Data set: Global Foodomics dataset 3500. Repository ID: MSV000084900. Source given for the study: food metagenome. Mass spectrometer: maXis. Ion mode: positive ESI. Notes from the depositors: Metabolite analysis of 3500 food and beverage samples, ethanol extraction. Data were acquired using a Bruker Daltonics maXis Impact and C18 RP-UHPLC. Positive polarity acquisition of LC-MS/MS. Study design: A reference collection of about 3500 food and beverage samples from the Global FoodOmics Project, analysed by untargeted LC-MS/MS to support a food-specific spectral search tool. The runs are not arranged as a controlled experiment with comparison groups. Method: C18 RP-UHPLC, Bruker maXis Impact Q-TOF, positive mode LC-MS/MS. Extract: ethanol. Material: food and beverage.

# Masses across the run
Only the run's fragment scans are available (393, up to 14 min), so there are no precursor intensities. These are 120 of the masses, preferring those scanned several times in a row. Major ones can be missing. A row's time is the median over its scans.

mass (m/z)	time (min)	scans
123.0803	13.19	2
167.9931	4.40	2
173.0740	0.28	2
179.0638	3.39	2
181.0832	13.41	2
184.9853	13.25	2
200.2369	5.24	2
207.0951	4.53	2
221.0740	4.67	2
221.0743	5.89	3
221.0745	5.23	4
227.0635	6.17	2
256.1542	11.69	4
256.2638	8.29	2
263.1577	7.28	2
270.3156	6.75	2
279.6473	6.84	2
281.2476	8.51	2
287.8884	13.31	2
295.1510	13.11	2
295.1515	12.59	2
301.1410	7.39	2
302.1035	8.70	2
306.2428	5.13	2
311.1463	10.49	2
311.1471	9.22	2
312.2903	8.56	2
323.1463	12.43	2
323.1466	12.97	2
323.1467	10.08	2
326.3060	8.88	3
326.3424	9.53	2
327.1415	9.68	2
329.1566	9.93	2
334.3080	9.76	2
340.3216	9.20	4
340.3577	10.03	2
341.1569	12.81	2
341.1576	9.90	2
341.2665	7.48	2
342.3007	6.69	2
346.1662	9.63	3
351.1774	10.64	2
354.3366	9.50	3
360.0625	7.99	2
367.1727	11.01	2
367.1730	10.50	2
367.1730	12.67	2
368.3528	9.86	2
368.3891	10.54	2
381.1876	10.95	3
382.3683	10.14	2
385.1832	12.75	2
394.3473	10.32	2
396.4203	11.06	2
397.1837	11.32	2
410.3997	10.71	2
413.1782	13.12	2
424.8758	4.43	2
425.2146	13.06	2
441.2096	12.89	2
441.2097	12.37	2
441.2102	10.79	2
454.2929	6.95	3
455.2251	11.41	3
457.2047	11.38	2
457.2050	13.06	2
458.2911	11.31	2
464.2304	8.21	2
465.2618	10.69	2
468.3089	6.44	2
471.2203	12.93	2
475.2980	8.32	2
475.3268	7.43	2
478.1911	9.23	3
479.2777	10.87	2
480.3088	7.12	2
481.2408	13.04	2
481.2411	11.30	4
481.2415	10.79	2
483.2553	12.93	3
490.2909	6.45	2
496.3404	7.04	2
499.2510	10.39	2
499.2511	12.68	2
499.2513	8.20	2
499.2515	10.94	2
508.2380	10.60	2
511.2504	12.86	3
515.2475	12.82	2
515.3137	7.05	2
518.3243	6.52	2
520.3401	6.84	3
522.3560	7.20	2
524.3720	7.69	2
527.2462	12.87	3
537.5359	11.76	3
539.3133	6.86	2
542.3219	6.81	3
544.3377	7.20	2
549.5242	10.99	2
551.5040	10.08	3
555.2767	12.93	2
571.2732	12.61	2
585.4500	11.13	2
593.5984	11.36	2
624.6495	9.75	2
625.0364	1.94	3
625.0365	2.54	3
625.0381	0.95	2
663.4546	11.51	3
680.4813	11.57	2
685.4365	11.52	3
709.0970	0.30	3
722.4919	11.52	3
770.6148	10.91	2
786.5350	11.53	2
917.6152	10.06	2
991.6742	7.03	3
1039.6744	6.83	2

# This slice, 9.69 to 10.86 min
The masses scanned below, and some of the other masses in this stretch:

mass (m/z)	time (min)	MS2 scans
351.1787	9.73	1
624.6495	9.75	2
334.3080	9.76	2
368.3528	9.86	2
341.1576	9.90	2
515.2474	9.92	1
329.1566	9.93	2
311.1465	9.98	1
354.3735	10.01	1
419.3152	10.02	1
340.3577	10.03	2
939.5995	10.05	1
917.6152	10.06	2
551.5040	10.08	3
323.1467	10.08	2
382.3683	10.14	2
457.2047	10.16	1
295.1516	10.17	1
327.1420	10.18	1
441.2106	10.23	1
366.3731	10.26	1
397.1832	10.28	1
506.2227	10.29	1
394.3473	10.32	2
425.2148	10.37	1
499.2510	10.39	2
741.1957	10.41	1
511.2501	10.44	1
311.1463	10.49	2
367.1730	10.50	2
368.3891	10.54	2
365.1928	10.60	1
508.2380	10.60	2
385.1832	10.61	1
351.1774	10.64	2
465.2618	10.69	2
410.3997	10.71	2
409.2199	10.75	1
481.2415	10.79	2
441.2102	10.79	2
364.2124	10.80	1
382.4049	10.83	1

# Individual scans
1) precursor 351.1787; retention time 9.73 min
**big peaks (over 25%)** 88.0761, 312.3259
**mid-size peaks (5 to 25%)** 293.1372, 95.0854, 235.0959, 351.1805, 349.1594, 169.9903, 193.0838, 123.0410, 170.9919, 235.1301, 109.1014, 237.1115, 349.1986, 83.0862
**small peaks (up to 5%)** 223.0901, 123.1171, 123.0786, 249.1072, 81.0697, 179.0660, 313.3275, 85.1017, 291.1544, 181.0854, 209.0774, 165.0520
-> Ion formula probably C17H28NaO6+. The call may need more than this one scan. Much of the strong signal is not assigned to this ion.

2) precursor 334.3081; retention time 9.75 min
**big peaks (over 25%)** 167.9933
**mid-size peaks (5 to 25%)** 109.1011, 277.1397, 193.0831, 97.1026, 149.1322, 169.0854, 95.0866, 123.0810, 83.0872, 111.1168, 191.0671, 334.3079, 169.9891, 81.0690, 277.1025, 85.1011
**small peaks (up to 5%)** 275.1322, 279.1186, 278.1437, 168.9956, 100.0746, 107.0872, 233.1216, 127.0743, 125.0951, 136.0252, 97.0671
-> Composition C20H41NNaO+; not identified further. This ion alone may not settle the call. Much of the strong signal is not assigned to this ion.

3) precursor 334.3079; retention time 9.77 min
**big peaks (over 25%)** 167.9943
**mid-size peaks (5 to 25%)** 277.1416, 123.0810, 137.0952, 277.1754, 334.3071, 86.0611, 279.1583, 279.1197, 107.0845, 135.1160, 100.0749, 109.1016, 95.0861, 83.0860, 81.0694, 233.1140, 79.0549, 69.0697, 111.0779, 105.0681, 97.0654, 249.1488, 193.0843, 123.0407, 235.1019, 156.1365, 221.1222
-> Ion formula probably C20H41NNaO+. This ion alone may not settle the call. Much of the strong signal is not assigned to this ion.

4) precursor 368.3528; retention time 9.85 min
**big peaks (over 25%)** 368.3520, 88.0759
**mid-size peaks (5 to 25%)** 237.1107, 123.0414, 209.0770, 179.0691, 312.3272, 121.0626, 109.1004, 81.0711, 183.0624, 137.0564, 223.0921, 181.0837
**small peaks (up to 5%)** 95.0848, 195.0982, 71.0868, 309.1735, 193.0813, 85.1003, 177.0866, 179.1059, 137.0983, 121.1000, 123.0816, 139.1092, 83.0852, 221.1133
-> Ion formula probably C23H46NO2+. This ion alone may not settle the call.
Peak assignments:
- 83.0852: C6H11+
- 85.1003: C6H13+
- 88.0759: C4H10NO+
- 95.0848: C7H11+
- 109.1004: C8H13+
- 368.3520: C23H46NO2+ precursor

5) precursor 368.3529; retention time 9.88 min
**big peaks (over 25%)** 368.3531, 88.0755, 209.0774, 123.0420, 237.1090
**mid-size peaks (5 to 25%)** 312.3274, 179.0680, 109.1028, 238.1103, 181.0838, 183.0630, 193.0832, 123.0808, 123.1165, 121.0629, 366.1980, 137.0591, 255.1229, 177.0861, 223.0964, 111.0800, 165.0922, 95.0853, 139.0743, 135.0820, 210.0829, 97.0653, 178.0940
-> Small ions: 123.1165 C9H15+, 111.0800 C7H11O+, 95.0853 C7H11+, 88.0755 C4H10NO+.

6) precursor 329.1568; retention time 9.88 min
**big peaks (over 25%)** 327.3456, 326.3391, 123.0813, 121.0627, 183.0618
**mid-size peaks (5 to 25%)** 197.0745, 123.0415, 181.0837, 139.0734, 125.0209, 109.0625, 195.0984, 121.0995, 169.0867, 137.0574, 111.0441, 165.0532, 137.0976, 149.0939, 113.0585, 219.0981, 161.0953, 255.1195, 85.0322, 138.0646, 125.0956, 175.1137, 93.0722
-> Ion formula probably C14H26NaO7+. This ion alone may not settle the call.
Peak assignments:
- 109.0625: C5H10NaO+
- 111.0441: C6H7O2+
- 121.0627: C6H10NaO+
- 125.0209: C4H6NaO3+
- 125.0956: C8H13O+
- 139.0734: C6H12NaO2+
- 149.0939: C8H14NaO+
- 161.0953: C11H13O+
- 169.0867: C9H13O3+
- 183.0618: C7H12NaO4+
- 195.0984: C9H16NaO3+
- 255.1195: C11H20NaO5+ (C3H6O2 lost)

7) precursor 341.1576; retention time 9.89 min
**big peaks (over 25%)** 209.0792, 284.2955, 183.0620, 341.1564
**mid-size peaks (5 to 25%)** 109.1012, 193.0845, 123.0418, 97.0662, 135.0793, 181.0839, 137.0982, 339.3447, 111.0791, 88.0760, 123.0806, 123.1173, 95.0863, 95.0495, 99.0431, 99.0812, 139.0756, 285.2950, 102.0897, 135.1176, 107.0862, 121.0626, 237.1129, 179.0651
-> Ion formula probably C15H26NaO7+. This ion alone may not settle the call.
Peak assignments:
- 95.0495: C6H7O+
- 95.0863: C7H11+
- 99.0431: C5H7O2+
- 99.0812: C6H11O+
- 107.0862: C8H11+
- 109.1012: C8H13+
- 121.0626: C6H10NaO+
- 123.1173: C9H15+
- 135.1176: C10H15+
- 139.0756: C8H11O2+
- 183.0620: C7H12NaO4+
- 341.1564: C15H26NaO7+ precursor

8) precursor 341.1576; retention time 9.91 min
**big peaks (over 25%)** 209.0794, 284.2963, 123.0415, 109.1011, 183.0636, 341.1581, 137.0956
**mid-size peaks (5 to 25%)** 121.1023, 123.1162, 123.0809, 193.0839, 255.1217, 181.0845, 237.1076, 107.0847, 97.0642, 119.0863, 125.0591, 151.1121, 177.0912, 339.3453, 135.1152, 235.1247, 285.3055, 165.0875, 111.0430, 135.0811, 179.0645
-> Ion formula probably C15H26NaO7+. This ion alone may not settle the call.

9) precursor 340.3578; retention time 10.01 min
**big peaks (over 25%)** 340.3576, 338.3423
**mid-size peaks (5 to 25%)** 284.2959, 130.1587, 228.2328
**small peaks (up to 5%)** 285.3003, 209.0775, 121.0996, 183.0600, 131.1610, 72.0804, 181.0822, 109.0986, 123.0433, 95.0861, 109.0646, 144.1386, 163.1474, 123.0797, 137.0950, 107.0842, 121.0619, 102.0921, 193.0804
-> Likely formula C22H45NO ([M+H]+, ion C22H46NO+).

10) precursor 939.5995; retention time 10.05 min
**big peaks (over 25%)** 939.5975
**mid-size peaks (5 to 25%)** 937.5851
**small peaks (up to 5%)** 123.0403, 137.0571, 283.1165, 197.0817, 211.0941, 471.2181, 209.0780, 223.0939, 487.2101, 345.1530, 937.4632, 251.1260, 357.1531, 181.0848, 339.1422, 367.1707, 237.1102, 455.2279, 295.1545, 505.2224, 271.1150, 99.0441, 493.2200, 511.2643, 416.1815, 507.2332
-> Ion formula probably C56H84NaO10+. This ion alone may not settle the call.
Peak assignments:
- 99.0441: C5H7O2+
- 211.0941: C9H16NaO4+
- 223.0939: C10H16NaO4+
- 251.1260: C12H20NaO4+
- 271.1150: C11H20NaO6+
- 283.1165: C14H19O6+
- 295.1545: C16H23O5+
- 339.1422: C15H24NaO7+
- 345.1530: C16H25O8+
- 357.1531: C17H25O8+
- 455.2279: C23H35O9+
- 471.2181: C21H36NaO10+
- 505.2224: C30H33O7+
- 507.2332: C28H36NaO7+
- 939.5975: C56H84NaO10+ precursor

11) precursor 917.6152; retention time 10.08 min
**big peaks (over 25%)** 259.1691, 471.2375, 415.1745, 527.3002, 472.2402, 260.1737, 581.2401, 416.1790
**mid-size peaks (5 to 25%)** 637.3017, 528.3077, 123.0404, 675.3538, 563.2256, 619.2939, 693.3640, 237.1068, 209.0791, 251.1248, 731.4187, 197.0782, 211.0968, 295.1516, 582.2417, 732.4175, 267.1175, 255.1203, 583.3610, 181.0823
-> Likely CC(C)(C)c1cc(CCC(=O)OCC(CO)(COC(=O)CCc2cc(C(C)(C)C)c(O)c(C(C)(C)C)c2)COC(=O)CCc2cc(C(C)(C)C)c(O)c(C(C)(C)C)c2)cc(C(C)(C)C)c1O (C56H84O10, [M+H]+).
Peak assignments:
- 211.0968: C11H15O4+
- 259.1691: C17H23O2+
- 267.1175: C21H15+
- 415.1745: C23H27O7+
- 471.2375: C27H35O7+
- 527.3002: C31H43O7+
- 528.3077: C31H44O7+•
- 563.2256: C32H35O9+
- 583.3610: C35H51O7+
- 637.3017: C36H45O10+
- 675.3538: C40H51O9+
- 693.3640: C40H53O10+
Possible structures for C56H84O10 [M+H]+ (probability):
- CC(C)(C)c1cc(CCC(=O)OCC(CO)(COC(=O)CCc2cc(C(C)(C)C)c(O)c(C(C)(C)C)c2)COC(=O)CCc2cc(C(C)(C)C)c(O)c(C(C)(C)C)c2)cc(C(C)(C)C)c1O: 0.70
- other: 0.30

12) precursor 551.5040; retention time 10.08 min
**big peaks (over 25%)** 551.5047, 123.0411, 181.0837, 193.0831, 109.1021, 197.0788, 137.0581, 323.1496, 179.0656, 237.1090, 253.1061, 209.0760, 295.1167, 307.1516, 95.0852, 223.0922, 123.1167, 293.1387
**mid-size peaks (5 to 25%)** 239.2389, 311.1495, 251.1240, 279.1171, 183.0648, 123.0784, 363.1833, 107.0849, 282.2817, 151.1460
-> Ion formula probably C35H67O4+. The call may need more than this one scan. Much of the strong signal is not assigned to this ion.

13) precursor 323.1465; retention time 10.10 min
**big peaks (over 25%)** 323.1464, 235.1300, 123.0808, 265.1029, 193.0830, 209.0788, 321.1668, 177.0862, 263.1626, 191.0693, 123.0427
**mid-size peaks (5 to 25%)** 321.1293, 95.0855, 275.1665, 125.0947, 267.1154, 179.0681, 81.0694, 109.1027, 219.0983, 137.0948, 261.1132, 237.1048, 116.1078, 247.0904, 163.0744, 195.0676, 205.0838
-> Ion formula probably C15H24NaO6+. A better scan would help confirm this.

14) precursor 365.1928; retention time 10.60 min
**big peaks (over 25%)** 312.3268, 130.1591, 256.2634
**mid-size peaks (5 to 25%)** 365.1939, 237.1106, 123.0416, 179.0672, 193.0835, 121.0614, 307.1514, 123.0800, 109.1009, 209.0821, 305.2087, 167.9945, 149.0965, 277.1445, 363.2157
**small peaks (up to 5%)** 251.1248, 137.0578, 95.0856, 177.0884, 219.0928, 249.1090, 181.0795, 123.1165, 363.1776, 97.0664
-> Small ions: 130.1591 C8H20N+, 109.1009 C8H13+.

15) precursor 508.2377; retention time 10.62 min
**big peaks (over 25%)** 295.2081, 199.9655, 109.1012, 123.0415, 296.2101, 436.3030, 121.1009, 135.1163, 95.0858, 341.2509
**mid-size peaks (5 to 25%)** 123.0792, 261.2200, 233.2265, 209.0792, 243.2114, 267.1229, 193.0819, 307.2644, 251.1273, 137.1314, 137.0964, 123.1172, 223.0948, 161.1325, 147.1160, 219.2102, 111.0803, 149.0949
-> Small ions: 161.1325 C12H17+, 137.0964 C9H13O+, 135.1163 C10H15+, 123.1172 C9H15+, 121.1009 C9H13+, 111.0803 C7H11O+, 109.1012 C8H13+, 95.0858 C7H11+.

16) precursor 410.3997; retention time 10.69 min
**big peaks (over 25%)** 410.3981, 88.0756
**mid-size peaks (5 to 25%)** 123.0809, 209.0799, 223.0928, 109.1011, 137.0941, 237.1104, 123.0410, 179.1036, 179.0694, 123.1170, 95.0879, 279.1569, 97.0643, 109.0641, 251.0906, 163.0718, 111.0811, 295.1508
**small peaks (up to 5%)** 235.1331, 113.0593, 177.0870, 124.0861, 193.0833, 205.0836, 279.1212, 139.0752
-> Formula candidates: C26H52NO2+, score 0.15. Small ions: 139.0752 C8H11O2+, 123.1170 C9H15+, 113.0593 C6H9O2+, 109.1011 C8H13+, 97.0643 C6H9O+, 88.0756 C4H10NO+.

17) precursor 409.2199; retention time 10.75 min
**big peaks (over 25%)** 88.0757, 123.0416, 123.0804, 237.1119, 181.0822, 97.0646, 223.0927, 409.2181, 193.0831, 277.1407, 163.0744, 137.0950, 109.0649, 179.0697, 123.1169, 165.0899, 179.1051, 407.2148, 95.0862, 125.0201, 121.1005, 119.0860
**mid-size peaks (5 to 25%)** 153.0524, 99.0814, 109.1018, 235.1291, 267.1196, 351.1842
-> Ion formula probably C20H34NaO7+. The call may need more than this one scan.
Peak assignments:
- 95.0862: C7H11+
- 97.0646: C6H9O+
- 109.0649: C7H9O+
- 109.1018: C8H13+
- 119.0860: C9H11+
- 121.1005: C9H13+
- 123.1169: C9H15+
- 125.0201: C4H6NaO3+
- 137.0950: C9H13O+
- 153.0524: C6H10NaO3+
- 163.0744: C10H11O2+
- 165.0899: C10H13O2+
- 179.0697: C10H11O3+
- 267.1196: C12H20NaO5+
- 277.1407: C14H22NaO4+

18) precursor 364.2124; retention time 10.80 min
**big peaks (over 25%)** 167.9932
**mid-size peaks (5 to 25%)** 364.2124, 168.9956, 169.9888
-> Likely formula C21H33NS2 ([M+H]+, ion C21H34NS2+).
Peak assignments:
- 167.9932: C7H6NS2+
- 364.2124: C21H34NS2+ precursor
Possible structures for C21H33NS2 [M+H]+ (probability):
- CCCCCCCCCCCCCCSc1nc2ccccc2s1 (in silico): 0.20
- other: 0.80

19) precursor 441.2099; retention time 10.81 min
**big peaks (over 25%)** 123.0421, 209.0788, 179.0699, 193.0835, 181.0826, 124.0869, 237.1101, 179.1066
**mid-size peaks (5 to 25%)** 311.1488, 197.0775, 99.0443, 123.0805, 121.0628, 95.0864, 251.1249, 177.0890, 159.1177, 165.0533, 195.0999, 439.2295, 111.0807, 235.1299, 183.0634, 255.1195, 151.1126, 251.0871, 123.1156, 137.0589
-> Likely formula C20H34O9 ([M+Na]+, ion C20H34NaO9+). A better scan would help confirm this.
Peak assignments:
- 95.0864: C7H11+
- 99.0443: C5H7O2+
- 111.0807: C7H11O+
- 121.0628: C6H10NaO+
- 151.1126: C10H15O+
- 177.0890: C9H14NaO2+
- 179.0699: C10H11O3+
- 179.1066: C11H15O2+
- 183.0634: C7H12NaO4+
- 195.0999: C9H16NaO3+
- 197.0775: C8H14NaO4+
- 235.1299: C12H20NaO3+
- 251.1249: C12H20NaO4+
- 255.1195: C11H20NaO5+
- 311.1488: C16H23O6+

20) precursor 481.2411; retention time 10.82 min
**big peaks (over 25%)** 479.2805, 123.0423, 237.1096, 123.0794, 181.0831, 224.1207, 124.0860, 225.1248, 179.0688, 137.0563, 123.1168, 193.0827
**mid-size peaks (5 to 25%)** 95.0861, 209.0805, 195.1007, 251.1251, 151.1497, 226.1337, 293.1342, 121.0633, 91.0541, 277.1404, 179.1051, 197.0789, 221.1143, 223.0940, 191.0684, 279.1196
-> Small ions: 123.1168 C9H15+, 91.0541 C7H7+. Often a marker: 91.0541 (benzyl or tropylium); isomers are possible.

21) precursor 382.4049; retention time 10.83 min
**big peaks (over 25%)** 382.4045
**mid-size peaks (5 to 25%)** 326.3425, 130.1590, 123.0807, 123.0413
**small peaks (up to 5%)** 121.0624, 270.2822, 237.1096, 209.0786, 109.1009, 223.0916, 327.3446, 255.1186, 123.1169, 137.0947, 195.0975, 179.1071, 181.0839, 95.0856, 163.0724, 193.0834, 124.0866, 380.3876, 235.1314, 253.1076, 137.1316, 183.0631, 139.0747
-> Ion formula probably C25H52NO+.

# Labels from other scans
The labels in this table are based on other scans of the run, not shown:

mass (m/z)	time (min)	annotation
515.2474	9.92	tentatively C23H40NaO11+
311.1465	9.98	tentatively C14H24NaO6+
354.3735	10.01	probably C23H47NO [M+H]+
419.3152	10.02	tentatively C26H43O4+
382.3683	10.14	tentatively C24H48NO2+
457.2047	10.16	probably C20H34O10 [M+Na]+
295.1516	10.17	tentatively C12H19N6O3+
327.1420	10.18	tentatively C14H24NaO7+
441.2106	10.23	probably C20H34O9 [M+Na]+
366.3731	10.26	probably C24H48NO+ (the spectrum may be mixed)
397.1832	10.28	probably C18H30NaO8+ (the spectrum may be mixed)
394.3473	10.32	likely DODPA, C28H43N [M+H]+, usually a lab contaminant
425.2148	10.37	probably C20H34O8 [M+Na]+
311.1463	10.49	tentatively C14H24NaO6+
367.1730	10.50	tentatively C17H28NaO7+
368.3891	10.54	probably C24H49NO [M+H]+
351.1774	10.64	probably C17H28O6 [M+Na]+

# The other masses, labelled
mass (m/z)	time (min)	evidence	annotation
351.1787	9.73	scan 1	tentatively C17H28NaO6+ (the spectrum may be mixed)
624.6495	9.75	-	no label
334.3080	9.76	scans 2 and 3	probably C20H41NNaO+ (the spectrum may be mixed)
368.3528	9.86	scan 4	tentatively C23H46NO2+
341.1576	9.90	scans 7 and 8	tentatively C15H26NaO7+
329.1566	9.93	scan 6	tentatively C14H26NaO7+
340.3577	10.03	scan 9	probably C22H45NO [M+H]+
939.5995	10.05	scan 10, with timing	probably [M+Na]+ of the molecule that gives 917.6152 (C56H84O10), usually a lab contaminant
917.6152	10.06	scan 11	likely CC(C)(C)c1cc(CCC(=O)OCC(CO)(COC(=O)CCc2cc(C(C)(C)C)c(O)c(C(C)(C)C)c2)COC(=O)CCc2cc(C(C)(C)C)c(O)c(C(C)(C)C)c2)cc(C(C)(C)C)c1O, C56H84O10 [M+H]+, usually a lab contaminant
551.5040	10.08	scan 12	tentatively C35H67O4+ (the spectrum may be mixed)
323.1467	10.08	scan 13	tentatively C15H24NaO6+
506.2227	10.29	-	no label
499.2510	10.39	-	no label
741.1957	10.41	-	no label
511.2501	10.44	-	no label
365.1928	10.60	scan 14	no label
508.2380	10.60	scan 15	no label
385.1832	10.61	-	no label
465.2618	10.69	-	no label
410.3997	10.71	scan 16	no label
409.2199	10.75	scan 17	tentatively C20H34NaO7+
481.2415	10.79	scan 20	no label
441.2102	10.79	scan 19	probably C20H34O9 [M+Na]+
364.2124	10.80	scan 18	probably C21H33NS2 [M+H]+
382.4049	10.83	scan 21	tentatively C25H52NO+

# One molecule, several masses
- At 10.06 min, 2 masses probably come from one molecule, likely CC(C)(C)c1cc(CCC(=O)OCC(CO)(COC(=O)CCc2cc(C(C)(C)C)c(O)c(C(C)(C)C)c2)COC(=O)CCc2cc(C(C)(C)C)c(O)c(C(C)(C)C)c2)cc(C(C)(C)C)c1O (C56H84O10), usually a lab contaminant: 917.6152 [M+H]+ and 939.5995 [M+Na]+.